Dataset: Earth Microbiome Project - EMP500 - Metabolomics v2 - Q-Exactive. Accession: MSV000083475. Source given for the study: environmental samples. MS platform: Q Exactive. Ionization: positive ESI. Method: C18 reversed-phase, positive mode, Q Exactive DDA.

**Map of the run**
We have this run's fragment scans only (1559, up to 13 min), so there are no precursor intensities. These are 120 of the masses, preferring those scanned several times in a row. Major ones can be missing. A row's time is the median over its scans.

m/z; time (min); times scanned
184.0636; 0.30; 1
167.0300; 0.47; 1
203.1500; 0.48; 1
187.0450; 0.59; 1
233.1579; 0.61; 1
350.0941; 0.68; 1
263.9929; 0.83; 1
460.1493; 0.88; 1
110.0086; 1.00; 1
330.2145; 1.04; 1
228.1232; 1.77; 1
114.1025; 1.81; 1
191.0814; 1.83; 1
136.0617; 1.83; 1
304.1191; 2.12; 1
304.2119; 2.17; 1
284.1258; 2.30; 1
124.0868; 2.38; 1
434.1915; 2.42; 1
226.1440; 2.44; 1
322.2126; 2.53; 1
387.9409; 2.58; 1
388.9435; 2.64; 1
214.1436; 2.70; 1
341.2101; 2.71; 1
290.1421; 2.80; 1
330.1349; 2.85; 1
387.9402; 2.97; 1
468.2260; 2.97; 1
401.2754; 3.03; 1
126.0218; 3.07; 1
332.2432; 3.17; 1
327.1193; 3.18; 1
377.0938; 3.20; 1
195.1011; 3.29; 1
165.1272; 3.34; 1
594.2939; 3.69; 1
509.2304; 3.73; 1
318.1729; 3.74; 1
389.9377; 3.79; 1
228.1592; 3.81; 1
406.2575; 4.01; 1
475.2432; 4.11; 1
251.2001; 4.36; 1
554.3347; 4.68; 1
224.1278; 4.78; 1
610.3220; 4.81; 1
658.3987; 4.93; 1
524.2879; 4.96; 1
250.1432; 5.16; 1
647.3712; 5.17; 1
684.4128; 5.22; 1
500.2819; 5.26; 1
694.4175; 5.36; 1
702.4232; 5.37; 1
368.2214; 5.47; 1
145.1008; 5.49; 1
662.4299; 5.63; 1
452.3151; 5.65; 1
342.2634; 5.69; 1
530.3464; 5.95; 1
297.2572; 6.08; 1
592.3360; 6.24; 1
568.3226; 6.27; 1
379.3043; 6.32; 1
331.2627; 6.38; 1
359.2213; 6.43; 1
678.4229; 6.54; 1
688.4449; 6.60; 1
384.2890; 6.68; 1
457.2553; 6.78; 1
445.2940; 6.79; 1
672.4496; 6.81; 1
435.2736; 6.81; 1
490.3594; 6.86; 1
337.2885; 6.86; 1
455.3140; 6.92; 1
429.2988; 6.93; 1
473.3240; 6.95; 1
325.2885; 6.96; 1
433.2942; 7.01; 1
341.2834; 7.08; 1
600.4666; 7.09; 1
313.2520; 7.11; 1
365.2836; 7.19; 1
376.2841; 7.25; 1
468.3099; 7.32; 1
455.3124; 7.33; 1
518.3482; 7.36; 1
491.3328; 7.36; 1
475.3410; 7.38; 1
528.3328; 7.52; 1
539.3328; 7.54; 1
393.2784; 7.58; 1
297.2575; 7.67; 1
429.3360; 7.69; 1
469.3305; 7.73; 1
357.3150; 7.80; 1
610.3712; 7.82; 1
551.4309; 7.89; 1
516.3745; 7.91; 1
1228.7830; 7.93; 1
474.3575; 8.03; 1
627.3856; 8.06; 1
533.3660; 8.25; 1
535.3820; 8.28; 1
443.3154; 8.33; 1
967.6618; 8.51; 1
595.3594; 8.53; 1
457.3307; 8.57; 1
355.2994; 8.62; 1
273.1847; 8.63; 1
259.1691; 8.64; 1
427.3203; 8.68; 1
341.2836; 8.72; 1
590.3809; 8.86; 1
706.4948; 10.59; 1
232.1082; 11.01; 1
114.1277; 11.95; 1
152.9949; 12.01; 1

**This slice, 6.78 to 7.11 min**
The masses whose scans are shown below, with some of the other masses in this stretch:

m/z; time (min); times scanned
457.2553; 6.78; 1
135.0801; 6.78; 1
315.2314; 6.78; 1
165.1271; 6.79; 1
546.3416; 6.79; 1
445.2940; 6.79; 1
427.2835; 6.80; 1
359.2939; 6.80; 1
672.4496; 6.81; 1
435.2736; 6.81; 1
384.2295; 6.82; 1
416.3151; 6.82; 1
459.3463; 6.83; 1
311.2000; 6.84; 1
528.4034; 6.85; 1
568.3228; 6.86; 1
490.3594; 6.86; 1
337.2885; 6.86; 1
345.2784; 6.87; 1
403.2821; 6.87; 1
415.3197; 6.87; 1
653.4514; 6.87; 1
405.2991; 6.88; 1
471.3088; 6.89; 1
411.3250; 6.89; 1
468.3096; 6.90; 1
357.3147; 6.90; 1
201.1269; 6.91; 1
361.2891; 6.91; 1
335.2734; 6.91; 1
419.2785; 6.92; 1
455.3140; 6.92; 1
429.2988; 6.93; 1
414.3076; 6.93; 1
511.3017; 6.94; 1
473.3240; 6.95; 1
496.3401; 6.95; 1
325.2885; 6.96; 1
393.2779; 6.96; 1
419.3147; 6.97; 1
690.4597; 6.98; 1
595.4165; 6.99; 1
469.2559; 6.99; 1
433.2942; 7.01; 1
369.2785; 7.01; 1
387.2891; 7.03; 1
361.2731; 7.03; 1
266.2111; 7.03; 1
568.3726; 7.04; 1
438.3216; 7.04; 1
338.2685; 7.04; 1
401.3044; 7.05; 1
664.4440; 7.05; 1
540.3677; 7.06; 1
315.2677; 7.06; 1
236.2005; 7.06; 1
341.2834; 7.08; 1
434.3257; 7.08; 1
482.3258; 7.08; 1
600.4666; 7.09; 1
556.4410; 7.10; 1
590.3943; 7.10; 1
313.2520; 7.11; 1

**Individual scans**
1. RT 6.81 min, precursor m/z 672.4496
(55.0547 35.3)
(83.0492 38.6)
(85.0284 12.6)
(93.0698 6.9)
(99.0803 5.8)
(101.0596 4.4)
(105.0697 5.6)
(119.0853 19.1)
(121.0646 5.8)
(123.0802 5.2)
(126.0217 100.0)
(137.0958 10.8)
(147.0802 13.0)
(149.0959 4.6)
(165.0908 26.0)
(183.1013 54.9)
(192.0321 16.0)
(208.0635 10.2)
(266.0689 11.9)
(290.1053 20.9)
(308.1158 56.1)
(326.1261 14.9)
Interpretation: Small ions: 137.0958 C9H13O+, 123.0802 C8H11O+, 121.0646 C8H9O+, 119.0853 C9H11+, 105.0697 C8H9+, 99.0803 C6H11O+, 93.0698 C7H9+, 85.0284 C4H5O2+, 83.0492 C5H7O+, 55.0547 C4H7+. No confident formula. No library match.

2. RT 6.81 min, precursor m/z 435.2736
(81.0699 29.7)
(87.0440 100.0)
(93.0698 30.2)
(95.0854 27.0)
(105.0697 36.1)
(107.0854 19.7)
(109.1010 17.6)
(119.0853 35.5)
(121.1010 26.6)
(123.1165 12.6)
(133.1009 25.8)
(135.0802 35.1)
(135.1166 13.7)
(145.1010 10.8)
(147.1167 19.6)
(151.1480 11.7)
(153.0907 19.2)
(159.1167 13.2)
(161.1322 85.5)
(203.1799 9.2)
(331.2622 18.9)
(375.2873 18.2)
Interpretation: Likely formula C25H38O6 ([M+H]+, ion C25H39O6+).
Peak formulas, by exact mass: 81.0699 C6H9+; 87.0440 C4H7O2+; 93.0698 C7H9+; 95.0854 C7H11+; 105.0697 C8H9+; 107.0854 C8H11+; 109.1010 C8H13+; 119.0853 C9H11+; 135.0802 C9H11O+; 145.1010 C11H13+; 147.1167 C11H15+; 151.1480 C11H19+; 153.0907 C9H13O2+; 159.1167 C12H15+; 161.1322 C12H17+; 203.1799 C15H23+; 331.2622 C22H35O2+

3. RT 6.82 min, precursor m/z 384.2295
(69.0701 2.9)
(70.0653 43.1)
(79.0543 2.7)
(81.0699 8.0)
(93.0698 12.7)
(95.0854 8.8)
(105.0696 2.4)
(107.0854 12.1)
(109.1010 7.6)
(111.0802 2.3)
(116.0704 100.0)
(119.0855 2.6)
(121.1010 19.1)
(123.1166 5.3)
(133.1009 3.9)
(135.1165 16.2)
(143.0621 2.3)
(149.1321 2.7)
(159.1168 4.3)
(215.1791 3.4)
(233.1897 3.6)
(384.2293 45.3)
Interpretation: Small ions: 116.0704 C5H10NO2+, 109.1010 C8H13+, 107.0854 C8H11+, 95.0854 C7H11+, 93.0698 C7H9+, 81.0699 C6H9+, 70.0653 C4H8N+. Tentative formulas, best first: C20H35NO4P+ 0.34. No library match.

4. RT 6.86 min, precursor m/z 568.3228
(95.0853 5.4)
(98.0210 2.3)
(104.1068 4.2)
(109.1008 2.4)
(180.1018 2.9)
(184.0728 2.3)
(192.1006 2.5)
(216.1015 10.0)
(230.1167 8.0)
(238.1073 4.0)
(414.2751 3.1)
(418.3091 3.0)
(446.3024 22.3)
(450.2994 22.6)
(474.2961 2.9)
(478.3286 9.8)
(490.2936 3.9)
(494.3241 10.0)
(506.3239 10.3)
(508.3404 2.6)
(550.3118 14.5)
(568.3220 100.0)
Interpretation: Likely formula C31H47NO7 ([M+Na]+, ion C31H47NNaO7+). This scan alone may not settle the call.
Peak formulas, by exact mass: 95.0853 C7H11+; 98.0210 C2H5NNaO2+; 104.1068 C5H14NO+; 109.1008 C8H13+; 180.1018 C10H14NO2+; 216.1015 C13H14NO2+; 230.1167 C14H16NO2+; 238.1073 C12H16NO4+; 414.2751 C27H37NNaO+; 446.3024 C28H41NNaO2+; 450.2994 C29H40NO3+; 474.2961 C29H41NNaO3+ loss of C2H6O4; 478.3286 C29H45NNaO3+ loss of C2H2O4; 494.3241 C29H45NNaO4+ loss of C2H2O3; 506.3239 C30H45NNaO4+ loss of CH2O3; 550.3118 C31H45NNaO6+ loss of H2O; 568.3220 C31H47NNaO7+ (precursor)

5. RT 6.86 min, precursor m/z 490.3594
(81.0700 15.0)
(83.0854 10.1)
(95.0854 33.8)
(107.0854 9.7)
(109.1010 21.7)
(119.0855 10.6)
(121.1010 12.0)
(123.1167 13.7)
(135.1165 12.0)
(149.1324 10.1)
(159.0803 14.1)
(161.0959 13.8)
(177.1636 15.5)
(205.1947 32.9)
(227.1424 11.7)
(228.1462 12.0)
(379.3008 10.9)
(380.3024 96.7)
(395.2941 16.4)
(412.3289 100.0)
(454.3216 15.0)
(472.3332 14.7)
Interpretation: Small ions: 149.1324 C11H17+, 119.0855 C9H11+, 109.1010 C8H13+, 107.0854 C8H11+, 95.0854 C7H11+, 83.0854 C6H11+, 81.0700 C6H9+. No confident formula. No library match.

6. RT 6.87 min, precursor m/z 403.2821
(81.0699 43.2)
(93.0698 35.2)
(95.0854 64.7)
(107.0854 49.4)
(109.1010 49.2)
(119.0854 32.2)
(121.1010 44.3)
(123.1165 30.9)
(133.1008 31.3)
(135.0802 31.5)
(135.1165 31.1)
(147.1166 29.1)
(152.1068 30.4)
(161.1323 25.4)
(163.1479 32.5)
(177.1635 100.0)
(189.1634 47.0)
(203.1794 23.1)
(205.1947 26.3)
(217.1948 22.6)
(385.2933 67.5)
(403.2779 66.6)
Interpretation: Small ions: 163.1479 C12H19+, 161.1323 C12H17+, 152.1068 C9H14NO+, 147.1166 C11H15+, 135.0802 C9H11O+, 119.0854 C9H11+, 109.1010 C8H13+, 107.0854 C8H11+, 95.0854 C7H11+, 93.0698 C7H9+, 81.0699 C6H9+. No confident formula. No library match.

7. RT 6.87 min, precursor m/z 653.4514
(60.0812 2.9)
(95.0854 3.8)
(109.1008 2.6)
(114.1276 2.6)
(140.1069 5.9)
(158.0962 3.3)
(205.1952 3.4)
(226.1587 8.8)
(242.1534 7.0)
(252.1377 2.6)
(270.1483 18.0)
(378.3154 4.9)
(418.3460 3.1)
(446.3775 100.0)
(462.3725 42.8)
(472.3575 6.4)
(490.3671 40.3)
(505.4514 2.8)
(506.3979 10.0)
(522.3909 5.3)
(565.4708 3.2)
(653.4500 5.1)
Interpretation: Small ions: 140.1069 C8H14NO+. Tentative formulas, best first: C39H61N2O6+ 0.40. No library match.

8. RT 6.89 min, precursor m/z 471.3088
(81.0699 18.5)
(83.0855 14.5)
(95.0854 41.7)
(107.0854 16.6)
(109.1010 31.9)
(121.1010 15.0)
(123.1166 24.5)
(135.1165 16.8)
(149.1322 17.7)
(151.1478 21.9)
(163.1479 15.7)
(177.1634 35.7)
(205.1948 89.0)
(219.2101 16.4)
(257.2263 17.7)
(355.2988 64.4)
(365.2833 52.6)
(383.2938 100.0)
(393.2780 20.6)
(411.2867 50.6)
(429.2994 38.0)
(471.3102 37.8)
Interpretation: Likely formula C29H42O5 ([M+H]+, ion C29H43O5+).
Possible structures for C29H42O5 [M+H]+ (probability): CCC1(C)CCCC2(C)C1CCC1(C)C2CC(OC(C)=O)C2(C)C3=C(C(=O)CC12)C(C)OC3=O: 0.10; other: 0.90
Peak formulas, by exact mass: 81.0699 C6H9+; 83.0855 C6H11+; 95.0854 C7H11+; 107.0854 C8H11+; 109.1010 C8H13+; 149.1322 C11H17+; 151.1478 C11H19+; 163.1479 C12H19+; 177.1634 C13H21+; 205.1948 C15H25+; 219.2101 C16H27+; 257.2263 C19H29+; 355.2988 C25H39O+; 365.2833 C26H37O+; 383.2938 C26H39O2+ loss of C3H4O3; 393.2780 C27H37O2+ loss of C2H6O3; 429.2994 C27H41O4+ loss of C2H2O; 471.3102 C29H43O5+ (precursor)

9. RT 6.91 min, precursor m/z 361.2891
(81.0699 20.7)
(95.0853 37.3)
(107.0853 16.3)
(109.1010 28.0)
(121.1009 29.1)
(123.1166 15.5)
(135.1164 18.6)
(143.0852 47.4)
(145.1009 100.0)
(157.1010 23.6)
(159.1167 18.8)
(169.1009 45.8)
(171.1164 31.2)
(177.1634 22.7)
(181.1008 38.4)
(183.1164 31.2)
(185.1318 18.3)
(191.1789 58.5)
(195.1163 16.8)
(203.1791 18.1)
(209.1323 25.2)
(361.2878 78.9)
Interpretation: Ion formula probably C27H37+. Possibly formed in the source.
Peak formulas, by exact mass: 81.0699 C6H9+; 95.0853 C7H11+; 107.0853 C8H11+; 109.1010 C8H13+; 143.0852 C11H11+; 145.1009 C11H13+; 157.1010 C12H13+; 159.1167 C12H15+; 169.1009 C13H13+; 171.1164 C13H15+; 177.1634 C13H21+; 181.1008 C14H13+; 183.1164 C14H15+; 185.1318 C14H17+; 191.1789 C14H23+; 195.1163 C15H15+; 203.1791 C15H23+; 209.1323 C16H17+; 361.2878 C27H37+ (precursor)

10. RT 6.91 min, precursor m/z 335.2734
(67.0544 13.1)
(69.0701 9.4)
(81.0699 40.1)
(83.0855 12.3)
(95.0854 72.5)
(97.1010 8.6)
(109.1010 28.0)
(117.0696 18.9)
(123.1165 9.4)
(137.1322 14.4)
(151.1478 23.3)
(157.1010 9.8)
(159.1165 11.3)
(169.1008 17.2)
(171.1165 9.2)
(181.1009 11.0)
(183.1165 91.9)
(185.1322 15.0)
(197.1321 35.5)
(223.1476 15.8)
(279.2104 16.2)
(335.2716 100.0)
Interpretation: Ion formula probably C25H35+.
Peak formulas, by exact mass: 67.0544 C5H7+; 69.0701 C5H9+; 81.0699 C6H9+; 83.0855 C6H11+; 95.0854 C7H11+; 97.1010 C7H13+; 109.1010 C8H13+; 117.0696 C9H9+; 137.1322 C10H17+; 151.1478 C11H19+; 157.1010 C12H13+; 159.1165 C12H15+; 169.1008 C13H13+; 171.1165 C13H15+; 181.1009 C14H13+; 183.1165 C14H15+; 185.1322 C14H17+; 197.1321 C15H17+; 223.1476 C17H19+; 279.2104 C21H27+ loss of C4H8; 335.2716 C25H35+ (precursor)

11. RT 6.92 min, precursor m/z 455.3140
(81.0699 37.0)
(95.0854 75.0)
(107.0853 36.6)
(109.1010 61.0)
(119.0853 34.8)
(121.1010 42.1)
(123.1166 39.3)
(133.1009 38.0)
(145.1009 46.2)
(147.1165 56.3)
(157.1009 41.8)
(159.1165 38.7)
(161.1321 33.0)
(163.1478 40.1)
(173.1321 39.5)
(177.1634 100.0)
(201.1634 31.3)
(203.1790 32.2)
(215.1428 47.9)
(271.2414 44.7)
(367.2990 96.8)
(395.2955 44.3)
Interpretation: Ion formula probably C27H44NaO4+. This scan alone may not settle the call.
Peak formulas, by exact mass: 81.0699 C6H9+; 95.0854 C7H11+; 107.0853 C8H11+; 109.1010 C8H13+; 119.0853 C9H11+; 145.1009 C11H13+; 147.1165 C11H15+; 157.1009 C12H13+; 159.1165 C12H15+; 161.1321 C12H17+; 163.1478 C12H19+; 173.1321 C13H17+; 177.1634 C13H21+; 201.1634 C15H21+; 203.1790 C15H23+; 215.1428 C15H19O+; 271.2414 C20H31+; 367.2990 C26H39O+; 395.2955 C27H39O2+

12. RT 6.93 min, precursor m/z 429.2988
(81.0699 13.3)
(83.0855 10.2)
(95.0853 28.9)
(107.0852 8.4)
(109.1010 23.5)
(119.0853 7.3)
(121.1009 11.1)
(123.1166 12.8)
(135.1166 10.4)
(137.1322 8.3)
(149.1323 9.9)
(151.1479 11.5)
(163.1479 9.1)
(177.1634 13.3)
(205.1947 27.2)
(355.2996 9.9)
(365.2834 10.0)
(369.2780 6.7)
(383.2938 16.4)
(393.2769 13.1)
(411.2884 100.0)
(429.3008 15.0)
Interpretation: The ion is C27H41O4+. This scan alone may not settle the call.
Peak formulas, by exact mass: 81.0699 C6H9+; 83.0855 C6H11+; 95.0853 C7H11+; 107.0852 C8H11+; 109.1010 C8H13+; 119.0853 C9H11+; 137.1322 C10H17+; 149.1323 C11H17+; 151.1479 C11H19+; 163.1479 C12H19+; 177.1634 C13H21+; 205.1947 C15H25+; 355.2996 C25H39O+ loss of C2H2O3; 365.2834 C26H37O+ loss of CH2O2 + H2O; 369.2780 C25H37O2+ loss of C2H4O2; 383.2938 C26H39O2+ loss of CH2O2; 393.2769 C27H37O2+ loss of 2 H2O; 411.2884 C27H39O3+ loss of H2O; 429.3008 C27H41O4+ (precursor)

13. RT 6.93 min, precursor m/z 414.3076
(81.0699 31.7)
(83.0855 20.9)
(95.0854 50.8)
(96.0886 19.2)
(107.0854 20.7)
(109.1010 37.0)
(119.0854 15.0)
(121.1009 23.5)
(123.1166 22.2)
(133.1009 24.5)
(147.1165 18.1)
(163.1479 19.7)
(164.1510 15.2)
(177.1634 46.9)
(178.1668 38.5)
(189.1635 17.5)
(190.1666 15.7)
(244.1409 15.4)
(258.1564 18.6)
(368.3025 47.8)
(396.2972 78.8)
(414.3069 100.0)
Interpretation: Ion formula probably C27H41O3+. The selected precursor is its M+1 isotope peak.

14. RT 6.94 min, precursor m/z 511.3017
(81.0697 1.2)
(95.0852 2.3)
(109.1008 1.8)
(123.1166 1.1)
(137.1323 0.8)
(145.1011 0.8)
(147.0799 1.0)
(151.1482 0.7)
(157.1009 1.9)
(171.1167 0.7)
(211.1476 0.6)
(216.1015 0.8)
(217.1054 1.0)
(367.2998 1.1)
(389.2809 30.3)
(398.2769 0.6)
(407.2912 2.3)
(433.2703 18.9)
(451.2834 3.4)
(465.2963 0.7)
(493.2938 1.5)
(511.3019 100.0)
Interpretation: Ion formula probably C29H44NaO6+. Another ion of the same compound would help confirm this.
Peak formulas, by exact mass: 81.0697 C6H9+; 95.0852 C7H11+; 109.1008 C8H13+; 157.1009 C12H13+; 389.2809 C26H38NaO+; 407.2912 C26H40NaO2+; 433.2703 C27H38NaO3+ loss of C2H6O3; 451.2834 C29H39O4+; 493.2938 C29H42NaO5+ loss of H2O; 511.3019 C29H44NaO6+ (precursor)

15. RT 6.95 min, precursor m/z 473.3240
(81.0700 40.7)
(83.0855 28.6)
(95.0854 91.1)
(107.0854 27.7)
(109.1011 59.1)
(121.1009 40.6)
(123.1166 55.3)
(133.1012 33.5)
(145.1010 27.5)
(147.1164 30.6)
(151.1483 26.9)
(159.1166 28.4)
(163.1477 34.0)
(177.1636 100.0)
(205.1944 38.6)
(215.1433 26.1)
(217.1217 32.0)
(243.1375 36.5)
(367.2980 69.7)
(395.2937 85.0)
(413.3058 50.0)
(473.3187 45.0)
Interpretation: Ion formula probably C29H45O5+.
Peak formulas, by exact mass: 81.0700 C6H9+; 83.0855 C6H11+; 95.0854 C7H11+; 107.0854 C8H11+; 109.1011 C8H13+; 145.1010 C11H13+; 147.1164 C11H15+; 151.1483 C11H19+; 159.1166 C12H15+; 163.1477 C12H19+; 177.1636 C13H21+; 205.1944 C15H25+; 215.1433 C15H19O+; 217.1217 C14H17O2+; 243.1375 C16H19O2+; 367.2980 C26H39O+; 395.2937 C27H39O2+ loss of C2H6O3; 413.3058 C27H41O3+ loss of C2H4O2

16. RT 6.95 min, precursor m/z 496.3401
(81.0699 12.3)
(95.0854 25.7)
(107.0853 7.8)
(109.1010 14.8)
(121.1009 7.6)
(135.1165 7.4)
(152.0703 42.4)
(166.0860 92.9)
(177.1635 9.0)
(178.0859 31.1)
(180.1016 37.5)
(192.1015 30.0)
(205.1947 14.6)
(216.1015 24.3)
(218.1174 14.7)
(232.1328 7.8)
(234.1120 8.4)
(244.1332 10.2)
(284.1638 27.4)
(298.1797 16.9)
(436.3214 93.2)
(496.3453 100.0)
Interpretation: Tentative formulas, best first: C31H46NO4+ 0.51. The first would be C31H45NO4 as [M+H]+. Under C31H46NO4+: assigned product ions: 436.3214 C29H42NO2+, 298.1797 C19H24NO2+, 284.1638 C18H22NO2+, 244.1332 C15H18NO2+, 234.1120 C13H16NO3+, 232.1328 C14H18NO2+, 218.1174 C13H16NO2+, 216.1015 C13H14NO2+, 205.1947 C15H25+, 192.1015 C11H14NO2+, 180.1016 C10H14NO2+, 178.0859 C10H12NO2+, 177.1635 C13H21+, 166.0860 C9H12NO2+, 152.0703 C8H10NO2+, 109.1010 C8H13+, 107.0853 C8H11+, 95.0854 C7H11+, 81.0699 C6H9+. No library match.

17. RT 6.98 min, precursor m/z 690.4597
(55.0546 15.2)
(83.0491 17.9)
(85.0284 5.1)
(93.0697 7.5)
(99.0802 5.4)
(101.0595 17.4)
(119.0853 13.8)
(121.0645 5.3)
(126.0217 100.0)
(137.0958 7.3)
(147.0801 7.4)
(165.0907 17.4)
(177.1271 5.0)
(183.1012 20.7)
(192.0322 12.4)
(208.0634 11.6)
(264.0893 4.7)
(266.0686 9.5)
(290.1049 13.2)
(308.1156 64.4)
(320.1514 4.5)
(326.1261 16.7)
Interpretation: Tentative formulas, best first: C36H68NO9S+ 0.78. Under C36H68NO9S+: assigned ions: 326.1261 C12H24NO7S+, 320.1514 C14H26NO5S+, 308.1156 C12H22NO6S+, 290.1049 C12H20NO5S+, 266.0686 C9H16NO6S+, 264.0893 C10H18NO5S+, 208.0634 C7H14NO4S+, 192.0322 C6H10NO4S+, 183.1012 C10H15O3+, 177.1271 C12H17O+, 165.0907 C10H13O2+, 147.0801 C10H11O+, 137.0958 C9H13O+, 121.0645 C8H9O+, 119.0853 C9H11+, 101.0595 C5H9O2+, 99.0802 C6H11O+, 93.0697 C7H9+, 85.0284 C4H5O2+, 83.0491 C5H7O+, 55.0546 C4H7+. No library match.

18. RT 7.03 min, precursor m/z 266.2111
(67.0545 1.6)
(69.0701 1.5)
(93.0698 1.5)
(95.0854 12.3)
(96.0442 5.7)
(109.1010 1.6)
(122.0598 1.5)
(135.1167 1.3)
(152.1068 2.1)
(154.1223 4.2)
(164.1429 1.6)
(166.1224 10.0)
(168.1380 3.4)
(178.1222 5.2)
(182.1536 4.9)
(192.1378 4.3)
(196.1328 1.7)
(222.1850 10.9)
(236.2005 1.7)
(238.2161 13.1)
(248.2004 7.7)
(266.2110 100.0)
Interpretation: The ion is C16H28NO2+.
Peak formulas, by exact mass: 67.0545 C5H7+; 69.0701 C5H9+; 93.0698 C7H9+; 95.0854 C7H11+; 96.0442 C5H6NO+; 109.1010 C8H13+; 122.0598 C7H8NO+; 152.1068 C9H14NO+; 154.1223 C9H16NO+; 164.1429 C11H18N+; 166.1224 C10H16NO+; 168.1380 C10H18NO+ loss of C6H10O; 178.1222 C11H16NO+ loss of C5H12O; 182.1536 C11H20NO+ loss of C5H8O; 192.1378 C12H18NO+ loss of C4H10O; 196.1328 C11H18NO2+ loss of C5H10; 222.1850 C14H24NO+ loss of C2H4O; 236.2005 C15H26NO+ loss of CH2O; 238.2161 C15H28NO+ loss of CO; 248.2004 C16H26NO+ loss of H2O; 266.2110 C16H28NO2+ (precursor)

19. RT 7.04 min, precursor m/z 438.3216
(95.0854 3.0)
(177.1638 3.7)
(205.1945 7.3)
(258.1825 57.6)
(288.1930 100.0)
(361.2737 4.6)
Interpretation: Tentative formulas, best first: C25H44NO5+ 0.88. Under C25H44NO5+: assigned product ions: 361.2737 C23H37O3+, 205.1945 C15H25+. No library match.

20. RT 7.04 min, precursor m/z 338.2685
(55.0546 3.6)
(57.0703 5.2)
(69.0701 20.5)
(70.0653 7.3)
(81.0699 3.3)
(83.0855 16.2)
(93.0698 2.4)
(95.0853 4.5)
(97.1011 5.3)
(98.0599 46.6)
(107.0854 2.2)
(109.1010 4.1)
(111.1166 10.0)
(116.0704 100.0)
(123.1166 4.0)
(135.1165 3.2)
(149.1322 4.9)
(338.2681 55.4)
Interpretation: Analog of FA 15:1 amide of glutamic acid; mass difference -31.9898, -O2. Formula C20H35NO3, [M+H]+. The formula is firmer than the structure.
Peak formulas, by exact mass: 55.0546 C4H7+; 57.0703 C4H9+; 69.0701 C5H9+; 70.0653 C4H8N+; 81.0699 C6H9+; 83.0855 C6H11+; 93.0698 C7H9+; 95.0853 C7H11+; 97.1011 C7H13+; 98.0599 C5H8NO+; 107.0854 C8H11+; 109.1010 C8H13+; 111.1166 C8H15+; 116.0704 C5H10NO2+; 149.1322 C11H17+; 338.2681 C20H36NO3+ (precursor)

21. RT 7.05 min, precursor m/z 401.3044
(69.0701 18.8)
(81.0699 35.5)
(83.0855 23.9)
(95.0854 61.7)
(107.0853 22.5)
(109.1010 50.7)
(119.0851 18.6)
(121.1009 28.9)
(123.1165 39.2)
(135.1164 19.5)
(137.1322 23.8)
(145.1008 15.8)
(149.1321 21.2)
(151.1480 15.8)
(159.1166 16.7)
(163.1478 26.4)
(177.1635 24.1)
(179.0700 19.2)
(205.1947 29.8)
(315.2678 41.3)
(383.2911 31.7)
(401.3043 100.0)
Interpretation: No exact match. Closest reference: Alpha-Boswellic acid, CC1(C)CCC2(C)CCC3(C)C(=CCC4C5(C)CCC(O)C(C)(C(=O)O)C5CCC43C)C2C1 ([M+H]+ 457.3676), shifted by -56.0626 (-C4H8). Likely C26H40O3, observed as [M+H]+. The formula is firmer than the structure.
Peak formulas, by exact mass: 69.0701 C5H9+; 81.0699 C6H9+; 83.0855 C6H11+; 95.0854 C7H11+; 107.0853 C8H11+; 109.1010 C8H13+; 119.0851 C9H11+; 137.1322 C10H17+; 145.1008 C11H13+; 149.1321 C11H17+; 159.1166 C12H15+; 163.1478 C12H19+; 177.1635 C13H21+; 205.1947 C15H25+; 401.3043 C26H41O3+ (precursor)

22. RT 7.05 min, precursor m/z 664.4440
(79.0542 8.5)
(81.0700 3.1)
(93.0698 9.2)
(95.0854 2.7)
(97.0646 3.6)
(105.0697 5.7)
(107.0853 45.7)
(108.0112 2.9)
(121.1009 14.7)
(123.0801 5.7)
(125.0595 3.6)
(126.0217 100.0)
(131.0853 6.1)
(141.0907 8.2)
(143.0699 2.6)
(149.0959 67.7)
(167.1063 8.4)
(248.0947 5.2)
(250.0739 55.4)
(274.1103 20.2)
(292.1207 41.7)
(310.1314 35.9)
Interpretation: Small ions: 149.0959 C10H13O+, 141.0907 C8H13O2+, 131.0853 C10H11+, 123.0801 C8H11O+, 107.0853 C8H11+, 105.0697 C8H9+, 93.0698 C7H9+, 79.0542 C6H7+. No confident formula. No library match.

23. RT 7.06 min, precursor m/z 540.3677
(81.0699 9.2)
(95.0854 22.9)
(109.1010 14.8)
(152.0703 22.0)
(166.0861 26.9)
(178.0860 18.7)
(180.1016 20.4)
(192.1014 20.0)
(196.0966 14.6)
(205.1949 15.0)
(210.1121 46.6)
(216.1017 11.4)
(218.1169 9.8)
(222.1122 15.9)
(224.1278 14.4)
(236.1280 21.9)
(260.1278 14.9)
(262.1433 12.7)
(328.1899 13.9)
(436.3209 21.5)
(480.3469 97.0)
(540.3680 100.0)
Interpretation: The ion is C33H50NO5+.
Peak formulas, by exact mass: 81.0699 C6H9+; 95.0854 C7H11+; 109.1010 C8H13+; 152.0703 C8H10NO2+; 166.0861 C9H12NO2+; 178.0860 C10H12NO2+; 180.1016 C10H14NO2+; 192.1014 C11H14NO2+; 196.0966 C10H14NO3+; 205.1949 C15H25+; 210.1121 C11H16NO3+; 216.1017 C13H14NO2+; 218.1169 C13H16NO2+; 222.1122 C12H16NO3+; 224.1278 C12H18NO3+; 236.1280 C13H18NO3+; 260.1278 C15H18NO3+; 262.1433 C15H20NO3+; 328.1899 C20H26NO3+; 436.3209 C29H42NO2+; 480.3469 C31H46NO3+ loss of C2H4O2; 540.3680 C33H50NO5+ (precursor)

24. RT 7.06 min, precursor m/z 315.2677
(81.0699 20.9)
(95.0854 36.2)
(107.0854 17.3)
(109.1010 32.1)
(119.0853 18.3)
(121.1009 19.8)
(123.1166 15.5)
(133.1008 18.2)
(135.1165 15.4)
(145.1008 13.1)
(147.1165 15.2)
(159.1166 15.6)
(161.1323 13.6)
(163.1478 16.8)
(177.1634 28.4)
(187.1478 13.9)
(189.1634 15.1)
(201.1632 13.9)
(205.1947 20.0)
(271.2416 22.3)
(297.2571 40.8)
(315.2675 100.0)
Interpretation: The ion is C22H35O+. Likely class: Steroids and steroid derivatives.
Peak formulas, by exact mass: 81.0699 C6H9+; 95.0854 C7H11+; 107.0854 C8H11+; 109.1010 C8H13+; 119.0853 C9H11+; 145.1008 C11H13+; 147.1165 C11H15+; 159.1166 C12H15+; 161.1323 C12H17+; 163.1478 C12H19+; 177.1634 C13H21+; 187.1478 C14H19+; 189.1634 C14H21+; 201.1632 C15H21+; 205.1947 C15H25+; 271.2416 C20H31+ loss of C2H4O; 297.2571 C22H33+ loss of H2O; 315.2675 C22H35O+ (precursor)

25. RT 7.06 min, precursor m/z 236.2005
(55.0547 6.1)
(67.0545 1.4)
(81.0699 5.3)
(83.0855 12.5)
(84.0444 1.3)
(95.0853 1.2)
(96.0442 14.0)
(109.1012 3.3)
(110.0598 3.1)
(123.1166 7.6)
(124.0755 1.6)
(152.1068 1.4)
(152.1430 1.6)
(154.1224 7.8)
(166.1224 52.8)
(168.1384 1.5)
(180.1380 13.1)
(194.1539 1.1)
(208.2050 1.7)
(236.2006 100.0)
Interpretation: Likely formula C15H25NO ([M+H]+, ion C15H26NO+).
Peak formulas, by exact mass: 55.0547 C4H7+; 81.0699 C6H9+; 83.0855 C6H11+; 96.0442 C5H6NO+; 109.1012 C8H13+; 110.0598 C6H8NO+; 154.1224 C9H16NO+ loss of C6H10; 166.1224 C10H16NO+ loss of C5H10; 180.1380 C11H18NO+ loss of C4H8; 236.2006 C15H26NO+ (precursor)

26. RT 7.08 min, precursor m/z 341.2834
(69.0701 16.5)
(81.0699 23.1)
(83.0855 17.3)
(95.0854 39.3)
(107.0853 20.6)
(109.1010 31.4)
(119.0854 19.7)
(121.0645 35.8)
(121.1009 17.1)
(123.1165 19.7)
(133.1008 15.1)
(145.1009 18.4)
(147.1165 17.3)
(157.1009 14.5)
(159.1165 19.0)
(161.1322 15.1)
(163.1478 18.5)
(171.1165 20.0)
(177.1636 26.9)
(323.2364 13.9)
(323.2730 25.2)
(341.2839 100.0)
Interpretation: The ion is C24H37O+.
Peak formulas, by exact mass: 69.0701 C5H9+; 81.0699 C6H9+; 83.0855 C6H11+; 95.0854 C7H11+; 107.0853 C8H11+; 109.1010 C8H13+; 119.0854 C9H11+; 121.0645 C8H9O+; 145.1009 C11H13+; 147.1165 C11H15+; 157.1009 C12H13+; 159.1165 C12H15+; 161.1322 C12H17+; 163.1478 C12H19+; 171.1165 C13H15+; 177.1636 C13H21+; 323.2730 C24H35+ loss of H2O; 341.2839 C24H37O+ (precursor)

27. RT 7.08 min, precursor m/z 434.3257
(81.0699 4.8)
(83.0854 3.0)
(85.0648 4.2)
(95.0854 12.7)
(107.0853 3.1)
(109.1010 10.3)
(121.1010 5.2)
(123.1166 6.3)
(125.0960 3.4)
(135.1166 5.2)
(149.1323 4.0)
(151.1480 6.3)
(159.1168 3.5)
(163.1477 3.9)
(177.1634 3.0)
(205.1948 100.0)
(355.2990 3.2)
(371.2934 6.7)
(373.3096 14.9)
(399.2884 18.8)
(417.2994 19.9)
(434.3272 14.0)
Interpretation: The ion is C26H44NO4+.
Peak formulas, by exact mass: 81.0699 C6H9+; 85.0648 C5H9O+; 95.0854 C7H11+; 109.1010 C8H13+; 151.1480 C11H19+; 205.1948 C15H25+; 371.2934 C25H39O2+ loss of CH5NO2; 373.3096 C25H41O2+ loss of CH3NO2; 399.2884 C26H39O3+ loss of H2O + NH3; 417.2994 C26H41O4+ loss of NH3; 434.3272 C26H44NO4+ (precursor)

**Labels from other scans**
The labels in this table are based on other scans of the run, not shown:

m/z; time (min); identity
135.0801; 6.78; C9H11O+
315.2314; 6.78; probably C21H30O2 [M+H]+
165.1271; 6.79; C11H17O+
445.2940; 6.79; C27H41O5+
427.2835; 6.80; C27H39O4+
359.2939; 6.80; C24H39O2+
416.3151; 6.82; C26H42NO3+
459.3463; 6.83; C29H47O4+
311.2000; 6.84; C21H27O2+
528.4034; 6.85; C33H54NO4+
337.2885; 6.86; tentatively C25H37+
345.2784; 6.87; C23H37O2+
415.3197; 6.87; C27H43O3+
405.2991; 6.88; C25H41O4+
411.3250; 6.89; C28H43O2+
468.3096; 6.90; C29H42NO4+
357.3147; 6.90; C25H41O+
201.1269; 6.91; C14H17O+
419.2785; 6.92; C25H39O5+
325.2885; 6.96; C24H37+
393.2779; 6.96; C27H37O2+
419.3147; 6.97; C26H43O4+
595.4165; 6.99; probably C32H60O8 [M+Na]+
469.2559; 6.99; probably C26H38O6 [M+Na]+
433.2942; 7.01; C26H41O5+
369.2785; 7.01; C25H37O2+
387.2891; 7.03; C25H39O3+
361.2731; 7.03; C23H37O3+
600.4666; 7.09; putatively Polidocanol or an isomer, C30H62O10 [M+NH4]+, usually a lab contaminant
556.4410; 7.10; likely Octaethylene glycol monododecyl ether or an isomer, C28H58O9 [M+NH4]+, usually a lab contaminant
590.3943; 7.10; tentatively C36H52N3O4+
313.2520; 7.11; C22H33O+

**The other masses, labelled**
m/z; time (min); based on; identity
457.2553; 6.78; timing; probably [M+Na]+ of the molecule that gives 435.2736 (C25H38O6)
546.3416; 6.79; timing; probably [M+H]+ of the molecule that gives 568.3228 (C31H47NO7)
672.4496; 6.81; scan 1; unlabelled
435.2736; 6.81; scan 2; probably C25H38O6 [M+H]+
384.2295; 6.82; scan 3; unlabelled
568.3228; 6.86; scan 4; probably C31H47NO7 [M+Na]+
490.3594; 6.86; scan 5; unlabelled
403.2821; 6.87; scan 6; unlabelled
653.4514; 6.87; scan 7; unlabelled
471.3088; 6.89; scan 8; probably C29H42O5 [M+H]+
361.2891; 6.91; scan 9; tentatively C27H37+
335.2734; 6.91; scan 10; tentatively C25H35+
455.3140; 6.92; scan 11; tentatively C27H44NaO4+
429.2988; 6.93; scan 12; probably C27H41O4+
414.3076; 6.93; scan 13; perhaps an isotope peak of C27H41O3+
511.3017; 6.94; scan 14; tentatively C29H44NaO6+
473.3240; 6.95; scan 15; tentatively C29H45O5+
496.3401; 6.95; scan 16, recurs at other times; unlabelled (perhaps background, or a peak's tail)
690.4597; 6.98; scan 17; unlabelled
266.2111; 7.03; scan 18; C16H28NO2+
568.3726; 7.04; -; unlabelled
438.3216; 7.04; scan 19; unlabelled
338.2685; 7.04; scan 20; probably C20H35NO3 [M+H]+
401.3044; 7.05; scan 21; probably C26H40O3 [M+H]+
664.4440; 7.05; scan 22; unlabelled
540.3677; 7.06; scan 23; C33H50NO5+
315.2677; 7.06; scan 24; C22H35O+
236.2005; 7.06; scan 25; probably C15H25NO [M+H]+
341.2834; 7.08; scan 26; C24H37O+
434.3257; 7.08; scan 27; C26H44NO4+
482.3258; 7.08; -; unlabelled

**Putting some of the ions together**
- At 6.81 min, 2 masses probably come from one molecule, C25H38O6: 435.2736 [M+H]+ and 457.2553 [M+Na]+.
- At 6.86 min, 2 masses probably come from one molecule, C31H47NO7: 568.3228 [M+Na]+ and 546.3416 [M+H]+.